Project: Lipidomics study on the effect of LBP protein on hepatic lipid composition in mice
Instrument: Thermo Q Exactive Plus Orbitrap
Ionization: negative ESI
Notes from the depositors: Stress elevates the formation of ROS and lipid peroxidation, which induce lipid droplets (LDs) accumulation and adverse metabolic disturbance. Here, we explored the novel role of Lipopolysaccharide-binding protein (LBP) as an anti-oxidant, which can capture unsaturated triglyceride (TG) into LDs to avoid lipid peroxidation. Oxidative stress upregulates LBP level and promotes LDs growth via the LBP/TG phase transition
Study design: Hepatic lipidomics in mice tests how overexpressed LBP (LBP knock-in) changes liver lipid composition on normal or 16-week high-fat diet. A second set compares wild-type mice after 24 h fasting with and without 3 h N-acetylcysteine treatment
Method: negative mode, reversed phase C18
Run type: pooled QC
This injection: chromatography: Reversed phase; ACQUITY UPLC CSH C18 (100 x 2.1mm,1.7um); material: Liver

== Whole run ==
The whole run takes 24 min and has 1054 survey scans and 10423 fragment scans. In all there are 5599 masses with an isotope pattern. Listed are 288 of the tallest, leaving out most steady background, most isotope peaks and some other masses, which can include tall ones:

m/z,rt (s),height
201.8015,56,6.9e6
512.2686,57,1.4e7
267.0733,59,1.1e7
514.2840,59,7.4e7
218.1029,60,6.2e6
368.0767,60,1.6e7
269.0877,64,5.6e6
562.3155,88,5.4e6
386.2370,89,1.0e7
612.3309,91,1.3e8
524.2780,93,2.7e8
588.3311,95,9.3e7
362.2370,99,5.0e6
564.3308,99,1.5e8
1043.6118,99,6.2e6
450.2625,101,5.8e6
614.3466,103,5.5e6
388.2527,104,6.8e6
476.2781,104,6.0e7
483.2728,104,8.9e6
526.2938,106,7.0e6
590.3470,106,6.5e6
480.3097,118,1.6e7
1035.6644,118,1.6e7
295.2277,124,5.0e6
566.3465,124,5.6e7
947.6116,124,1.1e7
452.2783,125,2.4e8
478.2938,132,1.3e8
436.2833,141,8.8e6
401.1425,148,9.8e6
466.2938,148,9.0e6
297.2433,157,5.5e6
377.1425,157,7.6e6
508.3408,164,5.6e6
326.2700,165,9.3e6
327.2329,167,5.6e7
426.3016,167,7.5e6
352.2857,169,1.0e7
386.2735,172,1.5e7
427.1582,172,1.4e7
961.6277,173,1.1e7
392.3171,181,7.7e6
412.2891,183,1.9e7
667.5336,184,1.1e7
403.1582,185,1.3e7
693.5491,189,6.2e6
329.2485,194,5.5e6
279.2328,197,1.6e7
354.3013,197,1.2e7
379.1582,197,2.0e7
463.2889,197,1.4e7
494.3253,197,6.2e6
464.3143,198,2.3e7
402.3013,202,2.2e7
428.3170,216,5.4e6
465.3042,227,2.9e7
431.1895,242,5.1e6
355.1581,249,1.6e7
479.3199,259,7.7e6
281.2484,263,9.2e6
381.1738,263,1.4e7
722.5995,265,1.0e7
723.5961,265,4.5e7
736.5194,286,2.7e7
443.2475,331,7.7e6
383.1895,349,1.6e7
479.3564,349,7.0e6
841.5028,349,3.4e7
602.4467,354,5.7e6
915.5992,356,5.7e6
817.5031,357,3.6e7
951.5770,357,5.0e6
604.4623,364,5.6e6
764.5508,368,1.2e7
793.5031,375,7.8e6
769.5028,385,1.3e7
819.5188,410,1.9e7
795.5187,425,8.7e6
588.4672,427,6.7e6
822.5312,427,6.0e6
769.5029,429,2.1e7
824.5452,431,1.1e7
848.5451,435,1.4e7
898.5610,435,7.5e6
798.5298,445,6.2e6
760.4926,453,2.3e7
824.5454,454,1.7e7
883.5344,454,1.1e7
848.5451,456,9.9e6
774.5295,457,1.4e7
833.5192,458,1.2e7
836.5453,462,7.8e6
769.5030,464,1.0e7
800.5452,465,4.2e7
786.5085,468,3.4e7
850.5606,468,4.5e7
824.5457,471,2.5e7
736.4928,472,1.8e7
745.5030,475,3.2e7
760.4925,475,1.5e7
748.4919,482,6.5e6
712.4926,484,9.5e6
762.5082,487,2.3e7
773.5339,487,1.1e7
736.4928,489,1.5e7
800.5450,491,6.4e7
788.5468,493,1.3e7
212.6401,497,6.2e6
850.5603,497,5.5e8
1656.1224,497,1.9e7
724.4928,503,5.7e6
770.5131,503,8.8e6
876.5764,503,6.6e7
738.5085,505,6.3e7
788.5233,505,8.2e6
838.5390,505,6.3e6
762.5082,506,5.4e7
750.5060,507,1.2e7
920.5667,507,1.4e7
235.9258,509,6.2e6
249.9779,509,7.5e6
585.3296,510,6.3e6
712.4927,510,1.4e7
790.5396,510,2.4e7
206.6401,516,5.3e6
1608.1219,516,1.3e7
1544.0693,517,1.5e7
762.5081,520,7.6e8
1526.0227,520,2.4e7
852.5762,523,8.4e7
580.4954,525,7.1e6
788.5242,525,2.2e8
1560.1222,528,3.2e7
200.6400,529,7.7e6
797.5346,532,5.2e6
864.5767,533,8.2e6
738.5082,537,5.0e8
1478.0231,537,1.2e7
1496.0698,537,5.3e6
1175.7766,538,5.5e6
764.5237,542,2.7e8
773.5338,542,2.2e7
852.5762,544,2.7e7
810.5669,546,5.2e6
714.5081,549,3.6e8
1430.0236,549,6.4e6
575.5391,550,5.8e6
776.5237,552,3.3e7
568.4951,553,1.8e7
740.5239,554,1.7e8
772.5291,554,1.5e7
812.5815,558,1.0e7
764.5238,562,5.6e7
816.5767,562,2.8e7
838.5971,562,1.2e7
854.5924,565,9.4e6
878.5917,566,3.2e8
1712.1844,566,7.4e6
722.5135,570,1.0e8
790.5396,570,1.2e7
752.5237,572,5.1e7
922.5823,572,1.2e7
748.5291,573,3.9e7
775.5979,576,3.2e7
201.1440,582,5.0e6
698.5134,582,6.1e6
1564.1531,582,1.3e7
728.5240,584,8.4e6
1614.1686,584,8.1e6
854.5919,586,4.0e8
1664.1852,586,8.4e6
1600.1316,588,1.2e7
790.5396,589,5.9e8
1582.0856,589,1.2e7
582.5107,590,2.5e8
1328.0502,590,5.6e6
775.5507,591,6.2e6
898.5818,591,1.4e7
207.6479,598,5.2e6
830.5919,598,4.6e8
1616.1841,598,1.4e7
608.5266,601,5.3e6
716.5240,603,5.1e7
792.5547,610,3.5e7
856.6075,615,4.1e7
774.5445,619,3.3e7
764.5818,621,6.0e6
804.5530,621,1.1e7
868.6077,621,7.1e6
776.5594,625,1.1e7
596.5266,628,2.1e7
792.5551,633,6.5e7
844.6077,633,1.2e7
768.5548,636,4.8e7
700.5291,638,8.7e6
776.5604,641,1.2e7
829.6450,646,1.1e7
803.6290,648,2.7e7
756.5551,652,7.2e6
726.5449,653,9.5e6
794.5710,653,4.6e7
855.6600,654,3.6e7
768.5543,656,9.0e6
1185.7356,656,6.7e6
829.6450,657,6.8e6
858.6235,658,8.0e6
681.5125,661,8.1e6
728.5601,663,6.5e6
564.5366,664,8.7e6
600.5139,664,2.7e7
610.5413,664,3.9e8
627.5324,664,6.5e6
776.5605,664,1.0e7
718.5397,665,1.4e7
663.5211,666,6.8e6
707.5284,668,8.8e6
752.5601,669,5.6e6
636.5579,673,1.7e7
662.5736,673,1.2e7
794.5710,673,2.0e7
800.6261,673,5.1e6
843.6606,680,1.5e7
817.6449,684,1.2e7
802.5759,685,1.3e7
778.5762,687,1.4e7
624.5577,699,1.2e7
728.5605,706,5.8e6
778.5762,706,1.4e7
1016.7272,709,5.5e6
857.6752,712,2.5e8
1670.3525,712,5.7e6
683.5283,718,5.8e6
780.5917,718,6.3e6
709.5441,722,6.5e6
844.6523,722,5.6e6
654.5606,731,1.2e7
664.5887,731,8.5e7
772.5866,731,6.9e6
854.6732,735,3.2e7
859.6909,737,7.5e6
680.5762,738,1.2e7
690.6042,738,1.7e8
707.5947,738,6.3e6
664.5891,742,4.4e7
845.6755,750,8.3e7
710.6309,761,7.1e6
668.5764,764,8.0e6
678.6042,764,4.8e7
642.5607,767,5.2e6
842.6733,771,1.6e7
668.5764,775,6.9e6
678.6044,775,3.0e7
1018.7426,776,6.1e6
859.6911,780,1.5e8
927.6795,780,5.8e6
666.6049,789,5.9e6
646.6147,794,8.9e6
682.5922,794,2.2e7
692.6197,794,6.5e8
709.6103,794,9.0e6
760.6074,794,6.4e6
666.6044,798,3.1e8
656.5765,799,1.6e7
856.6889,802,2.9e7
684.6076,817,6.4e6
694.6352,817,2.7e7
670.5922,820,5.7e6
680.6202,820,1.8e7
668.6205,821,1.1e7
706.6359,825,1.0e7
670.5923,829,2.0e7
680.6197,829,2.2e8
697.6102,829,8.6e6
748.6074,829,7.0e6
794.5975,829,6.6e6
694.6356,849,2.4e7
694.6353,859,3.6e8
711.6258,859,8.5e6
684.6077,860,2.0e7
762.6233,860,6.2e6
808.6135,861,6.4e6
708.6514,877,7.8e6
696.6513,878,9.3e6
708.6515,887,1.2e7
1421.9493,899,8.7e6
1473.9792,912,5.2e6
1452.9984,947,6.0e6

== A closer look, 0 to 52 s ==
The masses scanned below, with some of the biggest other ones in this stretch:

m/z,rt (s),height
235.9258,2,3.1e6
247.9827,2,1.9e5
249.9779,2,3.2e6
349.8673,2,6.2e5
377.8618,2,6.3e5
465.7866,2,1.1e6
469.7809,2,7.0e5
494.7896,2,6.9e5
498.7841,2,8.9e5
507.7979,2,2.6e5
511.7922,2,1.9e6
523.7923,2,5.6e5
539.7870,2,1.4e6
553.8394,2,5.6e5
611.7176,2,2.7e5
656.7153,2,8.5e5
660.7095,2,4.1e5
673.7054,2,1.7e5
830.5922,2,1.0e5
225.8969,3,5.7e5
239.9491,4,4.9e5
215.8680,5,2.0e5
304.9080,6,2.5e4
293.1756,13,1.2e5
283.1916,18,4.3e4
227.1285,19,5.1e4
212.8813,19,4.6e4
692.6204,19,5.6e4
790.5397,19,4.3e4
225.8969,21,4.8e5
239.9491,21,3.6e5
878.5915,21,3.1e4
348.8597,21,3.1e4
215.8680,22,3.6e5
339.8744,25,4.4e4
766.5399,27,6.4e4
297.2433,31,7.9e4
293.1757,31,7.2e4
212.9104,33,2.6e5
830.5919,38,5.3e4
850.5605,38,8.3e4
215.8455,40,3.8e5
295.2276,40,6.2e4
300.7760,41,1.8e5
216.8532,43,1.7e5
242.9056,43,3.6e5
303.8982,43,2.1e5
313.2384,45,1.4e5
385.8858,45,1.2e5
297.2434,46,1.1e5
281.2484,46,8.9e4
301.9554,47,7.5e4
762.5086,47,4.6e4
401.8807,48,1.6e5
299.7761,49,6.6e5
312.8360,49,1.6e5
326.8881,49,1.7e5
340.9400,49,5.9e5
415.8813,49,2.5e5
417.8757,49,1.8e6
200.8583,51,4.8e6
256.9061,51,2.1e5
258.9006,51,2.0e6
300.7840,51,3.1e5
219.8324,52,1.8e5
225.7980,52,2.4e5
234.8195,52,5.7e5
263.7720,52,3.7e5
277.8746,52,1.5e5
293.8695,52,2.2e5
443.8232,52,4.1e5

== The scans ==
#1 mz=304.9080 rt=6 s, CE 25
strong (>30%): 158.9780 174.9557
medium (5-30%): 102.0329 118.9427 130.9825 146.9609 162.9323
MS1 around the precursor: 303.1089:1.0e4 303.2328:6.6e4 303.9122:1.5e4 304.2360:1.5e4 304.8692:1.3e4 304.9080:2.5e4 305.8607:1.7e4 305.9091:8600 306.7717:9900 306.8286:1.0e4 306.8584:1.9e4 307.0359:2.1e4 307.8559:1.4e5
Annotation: Likely inorganic or metal-containing ion.

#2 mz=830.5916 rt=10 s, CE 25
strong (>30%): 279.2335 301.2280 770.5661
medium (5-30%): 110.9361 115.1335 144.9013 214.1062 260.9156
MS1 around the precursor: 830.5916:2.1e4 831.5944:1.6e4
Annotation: Ion formula C45H85NO10P-; adduct and structure open. This scan alone may not settle the call.

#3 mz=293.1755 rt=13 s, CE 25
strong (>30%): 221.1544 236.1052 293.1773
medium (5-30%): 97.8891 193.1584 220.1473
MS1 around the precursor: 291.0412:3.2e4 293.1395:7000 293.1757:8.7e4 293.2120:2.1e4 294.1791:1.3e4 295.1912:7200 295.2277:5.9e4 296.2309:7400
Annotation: Likely formula C17H26O4 ([M-H]-, ion C17H25O4-).
Chance of each structure for C17H26O4 [M-H]-:
CC(C)(C)C1=CC(O)(CCC(=O)O)C=C(C(C)(C)C)C1=O, p=0.37
CCOC(=O)C1=CC(O)(C(C)(C)C)C(=O)C(C(C)(C)C)=C1, p=0.04
(3,5-ditert-butyl-4-hydroxyphenyl) 3-hydroxypropanoate, CC(C)(C)c1cc(OC(=O)CCO)cc(C(C)(C)C)c1O, p=0.04
something else, p=0.55

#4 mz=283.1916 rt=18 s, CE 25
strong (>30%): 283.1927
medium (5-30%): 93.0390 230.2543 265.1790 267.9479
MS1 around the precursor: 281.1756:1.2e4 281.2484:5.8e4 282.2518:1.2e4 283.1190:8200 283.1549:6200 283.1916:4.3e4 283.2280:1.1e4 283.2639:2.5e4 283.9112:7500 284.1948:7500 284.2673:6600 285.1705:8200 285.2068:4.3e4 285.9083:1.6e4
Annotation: Tentative composition C16H27O4-. The spectrum may be mixed.

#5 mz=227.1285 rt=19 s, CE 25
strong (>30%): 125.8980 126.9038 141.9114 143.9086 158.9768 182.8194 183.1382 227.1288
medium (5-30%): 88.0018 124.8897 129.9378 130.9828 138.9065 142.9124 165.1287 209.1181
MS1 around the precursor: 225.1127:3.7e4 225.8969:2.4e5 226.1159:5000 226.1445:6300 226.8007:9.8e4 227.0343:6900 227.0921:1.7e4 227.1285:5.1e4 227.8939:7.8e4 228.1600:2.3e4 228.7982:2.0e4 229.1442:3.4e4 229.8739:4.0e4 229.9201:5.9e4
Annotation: Tentative composition C12H19O4-. The spectrum may be mixed.

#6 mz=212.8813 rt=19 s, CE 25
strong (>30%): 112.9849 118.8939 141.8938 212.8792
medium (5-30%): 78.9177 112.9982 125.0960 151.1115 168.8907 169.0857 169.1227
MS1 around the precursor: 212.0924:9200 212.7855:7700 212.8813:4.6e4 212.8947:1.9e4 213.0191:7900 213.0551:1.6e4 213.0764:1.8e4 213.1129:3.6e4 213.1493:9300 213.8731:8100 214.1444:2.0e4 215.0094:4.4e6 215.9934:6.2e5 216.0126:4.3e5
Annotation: Likely inorganic or metal-containing ion. The spectrum may be mixed.

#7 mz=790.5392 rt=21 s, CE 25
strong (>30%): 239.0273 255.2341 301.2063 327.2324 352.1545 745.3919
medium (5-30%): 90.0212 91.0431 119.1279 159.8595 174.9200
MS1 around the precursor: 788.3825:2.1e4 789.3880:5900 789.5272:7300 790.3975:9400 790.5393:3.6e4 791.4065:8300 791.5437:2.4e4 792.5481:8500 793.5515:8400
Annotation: Tentative composition C45H77NO8P-.

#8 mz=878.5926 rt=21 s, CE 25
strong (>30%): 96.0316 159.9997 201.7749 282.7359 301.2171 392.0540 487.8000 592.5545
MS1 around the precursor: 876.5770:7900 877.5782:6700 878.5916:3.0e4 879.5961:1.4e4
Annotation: Tentative composition C49H85NO10P-.

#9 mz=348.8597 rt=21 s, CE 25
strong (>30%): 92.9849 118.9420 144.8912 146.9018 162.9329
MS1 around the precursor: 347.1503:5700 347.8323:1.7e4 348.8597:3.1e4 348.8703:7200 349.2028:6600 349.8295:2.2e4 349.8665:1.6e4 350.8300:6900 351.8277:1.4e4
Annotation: Likely inorganic or metal-containing ion.

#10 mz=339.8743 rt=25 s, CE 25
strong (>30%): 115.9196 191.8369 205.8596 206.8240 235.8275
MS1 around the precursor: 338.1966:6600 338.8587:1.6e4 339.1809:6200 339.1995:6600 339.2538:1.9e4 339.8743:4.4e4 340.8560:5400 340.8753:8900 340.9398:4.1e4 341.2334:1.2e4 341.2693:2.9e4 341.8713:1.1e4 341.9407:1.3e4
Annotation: Likely inorganic or metal-containing ion.

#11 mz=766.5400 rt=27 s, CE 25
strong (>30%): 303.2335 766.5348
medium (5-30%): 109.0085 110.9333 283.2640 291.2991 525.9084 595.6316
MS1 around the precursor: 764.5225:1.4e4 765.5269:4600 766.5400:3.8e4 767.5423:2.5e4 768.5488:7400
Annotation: [M-H]- of PE 38:4, C43H78NO8P.

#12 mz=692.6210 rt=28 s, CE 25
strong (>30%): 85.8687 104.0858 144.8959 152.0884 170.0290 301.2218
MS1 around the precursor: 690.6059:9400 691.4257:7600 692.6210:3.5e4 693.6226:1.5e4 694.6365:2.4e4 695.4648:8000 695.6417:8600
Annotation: Tentative composition C43H82NO5-. This scan alone may not settle the call. Much of the strong signal is not assigned to this ion.

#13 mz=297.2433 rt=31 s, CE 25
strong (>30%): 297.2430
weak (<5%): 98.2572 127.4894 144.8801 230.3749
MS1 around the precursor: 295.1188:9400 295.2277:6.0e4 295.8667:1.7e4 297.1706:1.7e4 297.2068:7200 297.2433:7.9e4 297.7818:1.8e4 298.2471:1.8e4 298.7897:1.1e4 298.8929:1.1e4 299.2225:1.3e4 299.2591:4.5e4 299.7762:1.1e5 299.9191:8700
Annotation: Tentative composition C18H33O3-. This scan alone may not settle the call.

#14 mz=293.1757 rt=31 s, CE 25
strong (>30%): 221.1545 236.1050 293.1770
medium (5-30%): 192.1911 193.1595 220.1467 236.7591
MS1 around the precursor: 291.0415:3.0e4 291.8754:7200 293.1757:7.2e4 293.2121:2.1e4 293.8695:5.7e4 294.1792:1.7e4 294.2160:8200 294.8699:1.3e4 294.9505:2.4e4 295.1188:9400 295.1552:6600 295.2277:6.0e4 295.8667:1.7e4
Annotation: Likely formula C17H26O4 ([M-H]-, ion C17H25O4-).
Chance of each structure for C17H26O4 [M-H]-:
CC(C)(C)C1=CC(O)(CCC(=O)O)C=C(C(C)(C)C)C1=O, p=0.36
CCOC(=O)C1=CC(O)(C(C)(C)C)C(=O)C(C(C)(C)C)=C1, p=0.04
(3,5-ditert-butyl-4-hydroxyphenyl) 3-hydroxypropanoate, CC(C)(C)c1cc(OC(=O)CCO)cc(C(C)(C)C)c1O, p=0.04
something else, p=0.56

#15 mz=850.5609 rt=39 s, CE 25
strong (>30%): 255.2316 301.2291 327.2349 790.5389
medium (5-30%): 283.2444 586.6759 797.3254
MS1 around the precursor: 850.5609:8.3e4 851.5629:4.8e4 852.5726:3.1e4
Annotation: [M+HCOO]- of PC 38:6, C46H80NO8P.

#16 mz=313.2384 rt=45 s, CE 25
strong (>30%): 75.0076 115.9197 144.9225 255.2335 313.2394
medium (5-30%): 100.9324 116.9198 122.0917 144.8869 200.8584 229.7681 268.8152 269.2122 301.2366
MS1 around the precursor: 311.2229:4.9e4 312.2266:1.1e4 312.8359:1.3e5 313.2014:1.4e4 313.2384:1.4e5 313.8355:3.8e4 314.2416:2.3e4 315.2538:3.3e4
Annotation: Likely formula C18H34O4 ([M-H]-, ion C18H33O4-). The spectrum may be mixed.

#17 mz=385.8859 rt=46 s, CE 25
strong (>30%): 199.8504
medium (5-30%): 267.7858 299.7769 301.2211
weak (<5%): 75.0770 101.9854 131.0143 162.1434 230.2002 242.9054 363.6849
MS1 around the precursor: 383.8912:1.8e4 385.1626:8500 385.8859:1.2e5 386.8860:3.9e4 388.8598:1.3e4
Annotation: Likely inorganic or metal-containing ion. This scan alone may not settle the call.

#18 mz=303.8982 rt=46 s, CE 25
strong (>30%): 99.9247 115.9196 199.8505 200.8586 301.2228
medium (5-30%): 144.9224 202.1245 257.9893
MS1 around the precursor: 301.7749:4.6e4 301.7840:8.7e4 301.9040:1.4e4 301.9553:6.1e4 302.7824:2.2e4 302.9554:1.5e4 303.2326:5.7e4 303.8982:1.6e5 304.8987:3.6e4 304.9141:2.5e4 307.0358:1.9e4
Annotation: Likely inorganic or metal-containing ion.

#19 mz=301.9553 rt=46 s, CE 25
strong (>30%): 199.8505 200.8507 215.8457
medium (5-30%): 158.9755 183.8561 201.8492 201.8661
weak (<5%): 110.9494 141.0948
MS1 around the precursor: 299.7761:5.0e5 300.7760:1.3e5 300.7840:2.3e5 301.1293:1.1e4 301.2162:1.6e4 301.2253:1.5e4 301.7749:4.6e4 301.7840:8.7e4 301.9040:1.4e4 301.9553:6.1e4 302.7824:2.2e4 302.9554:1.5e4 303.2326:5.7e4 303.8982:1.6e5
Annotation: Likely inorganic or metal-containing ion. The spectrum may be mixed.

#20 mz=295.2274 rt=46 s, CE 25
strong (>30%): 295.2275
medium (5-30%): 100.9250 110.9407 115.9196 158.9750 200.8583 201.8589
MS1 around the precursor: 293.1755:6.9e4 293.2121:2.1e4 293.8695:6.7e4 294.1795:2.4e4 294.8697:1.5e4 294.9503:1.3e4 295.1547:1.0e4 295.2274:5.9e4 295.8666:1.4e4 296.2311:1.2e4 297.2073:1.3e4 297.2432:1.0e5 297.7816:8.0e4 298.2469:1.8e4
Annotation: Likely inorganic or metal-containing ion. This scan alone may not settle the call.

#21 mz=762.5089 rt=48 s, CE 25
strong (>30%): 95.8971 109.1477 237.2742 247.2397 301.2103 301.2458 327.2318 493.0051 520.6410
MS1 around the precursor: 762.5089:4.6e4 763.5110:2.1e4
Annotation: Tentative composition C43H73NO8P-. Much of the strong signal is not assigned to this ion.

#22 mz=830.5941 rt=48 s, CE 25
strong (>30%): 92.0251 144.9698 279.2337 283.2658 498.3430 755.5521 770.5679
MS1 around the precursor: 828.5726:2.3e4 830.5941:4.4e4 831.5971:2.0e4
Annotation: Likely formula C44H84NO8P ([M+HCOO]-, ion C45H85NO10P-).

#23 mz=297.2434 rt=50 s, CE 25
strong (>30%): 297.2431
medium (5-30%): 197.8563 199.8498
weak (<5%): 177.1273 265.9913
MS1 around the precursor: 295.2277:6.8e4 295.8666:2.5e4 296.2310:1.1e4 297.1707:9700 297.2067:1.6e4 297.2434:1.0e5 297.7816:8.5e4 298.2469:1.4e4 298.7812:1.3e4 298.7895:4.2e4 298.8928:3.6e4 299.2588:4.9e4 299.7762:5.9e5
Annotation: Tentative composition C18H33O3-.

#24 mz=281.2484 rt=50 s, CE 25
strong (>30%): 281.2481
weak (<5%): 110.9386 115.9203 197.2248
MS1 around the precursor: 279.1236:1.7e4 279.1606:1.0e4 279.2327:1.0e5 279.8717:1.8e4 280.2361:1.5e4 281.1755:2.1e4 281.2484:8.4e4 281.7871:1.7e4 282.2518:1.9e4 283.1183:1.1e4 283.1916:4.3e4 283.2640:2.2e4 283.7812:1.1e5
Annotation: Tentative composition C18H33O2-.

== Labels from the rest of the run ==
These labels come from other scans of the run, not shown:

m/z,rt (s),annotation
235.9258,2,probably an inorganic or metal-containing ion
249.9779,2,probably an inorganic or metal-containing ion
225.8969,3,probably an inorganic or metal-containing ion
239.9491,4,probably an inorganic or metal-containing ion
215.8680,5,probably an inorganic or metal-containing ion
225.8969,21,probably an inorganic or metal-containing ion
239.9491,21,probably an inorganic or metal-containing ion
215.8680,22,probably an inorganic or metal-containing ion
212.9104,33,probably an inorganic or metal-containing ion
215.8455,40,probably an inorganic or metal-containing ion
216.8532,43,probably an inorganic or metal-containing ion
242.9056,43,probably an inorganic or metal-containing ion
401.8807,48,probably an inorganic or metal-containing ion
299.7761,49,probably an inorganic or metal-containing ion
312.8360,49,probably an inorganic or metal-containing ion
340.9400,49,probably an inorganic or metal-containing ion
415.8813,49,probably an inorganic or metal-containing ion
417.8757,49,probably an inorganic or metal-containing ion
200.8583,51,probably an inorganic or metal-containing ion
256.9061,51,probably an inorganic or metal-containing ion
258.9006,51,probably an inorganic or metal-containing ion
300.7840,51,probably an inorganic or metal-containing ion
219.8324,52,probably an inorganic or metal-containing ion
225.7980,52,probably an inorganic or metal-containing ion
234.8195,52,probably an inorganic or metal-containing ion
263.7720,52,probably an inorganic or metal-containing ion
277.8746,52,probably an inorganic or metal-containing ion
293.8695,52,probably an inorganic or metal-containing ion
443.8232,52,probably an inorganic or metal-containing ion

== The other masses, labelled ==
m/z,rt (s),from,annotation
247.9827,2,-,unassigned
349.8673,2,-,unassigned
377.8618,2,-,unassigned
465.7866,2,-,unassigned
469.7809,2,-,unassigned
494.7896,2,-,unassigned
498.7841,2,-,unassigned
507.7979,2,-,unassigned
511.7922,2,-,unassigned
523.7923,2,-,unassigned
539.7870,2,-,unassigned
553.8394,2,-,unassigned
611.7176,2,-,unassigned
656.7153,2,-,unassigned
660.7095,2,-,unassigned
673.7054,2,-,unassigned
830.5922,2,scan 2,probably C45H85NO10P-
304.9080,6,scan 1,probably an inorganic or metal-containing ion
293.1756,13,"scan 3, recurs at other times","probably C17H26O4 [M-H]- (perhaps background, or a peak's tail)"
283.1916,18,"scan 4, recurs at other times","tentatively C16H27O4- (the spectrum may be mixed) (perhaps background, or a peak's tail)"
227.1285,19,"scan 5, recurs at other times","tentatively C12H19O4- (the spectrum may be mixed) (perhaps background, or a peak's tail)"
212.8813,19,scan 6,probably an inorganic or metal-containing ion
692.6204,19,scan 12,tentatively C43H82NO5- (the spectrum may be mixed)
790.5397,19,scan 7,tentatively C45H77NO8P-
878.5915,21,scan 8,tentatively C49H85NO10P-
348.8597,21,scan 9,probably an inorganic or metal-containing ion
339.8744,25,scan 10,probably an inorganic or metal-containing ion
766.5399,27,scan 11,"PE 38:4, C43H78NO8P [M-H]-"
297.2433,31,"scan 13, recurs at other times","tentatively C18H33O3- (perhaps background, or a peak's tail)"
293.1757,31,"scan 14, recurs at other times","probably C17H26O4 [M-H]- (perhaps background, or a peak's tail)"
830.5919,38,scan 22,probably C44H84NO8P [M+HCOO]-
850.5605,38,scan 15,"PC 38:6, C46H80NO8P [M+HCOO]-"
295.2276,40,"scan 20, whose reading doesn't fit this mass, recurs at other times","unassigned (perhaps background, or a peak's tail)"
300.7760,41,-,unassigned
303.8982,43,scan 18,probably an inorganic or metal-containing ion
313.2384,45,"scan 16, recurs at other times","probably C18H34O4 [M-H]- (the spectrum may be mixed) (perhaps background, or a peak's tail)"
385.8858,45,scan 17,probably an inorganic or metal-containing ion
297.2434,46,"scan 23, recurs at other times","tentatively C18H33O3- (perhaps background, or a peak's tail)"
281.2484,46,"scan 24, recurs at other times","tentatively C18H33O2- (perhaps background, or a peak's tail)"
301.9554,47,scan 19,probably an inorganic or metal-containing ion
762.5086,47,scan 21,tentatively C43H73NO8P- (the spectrum may be mixed)
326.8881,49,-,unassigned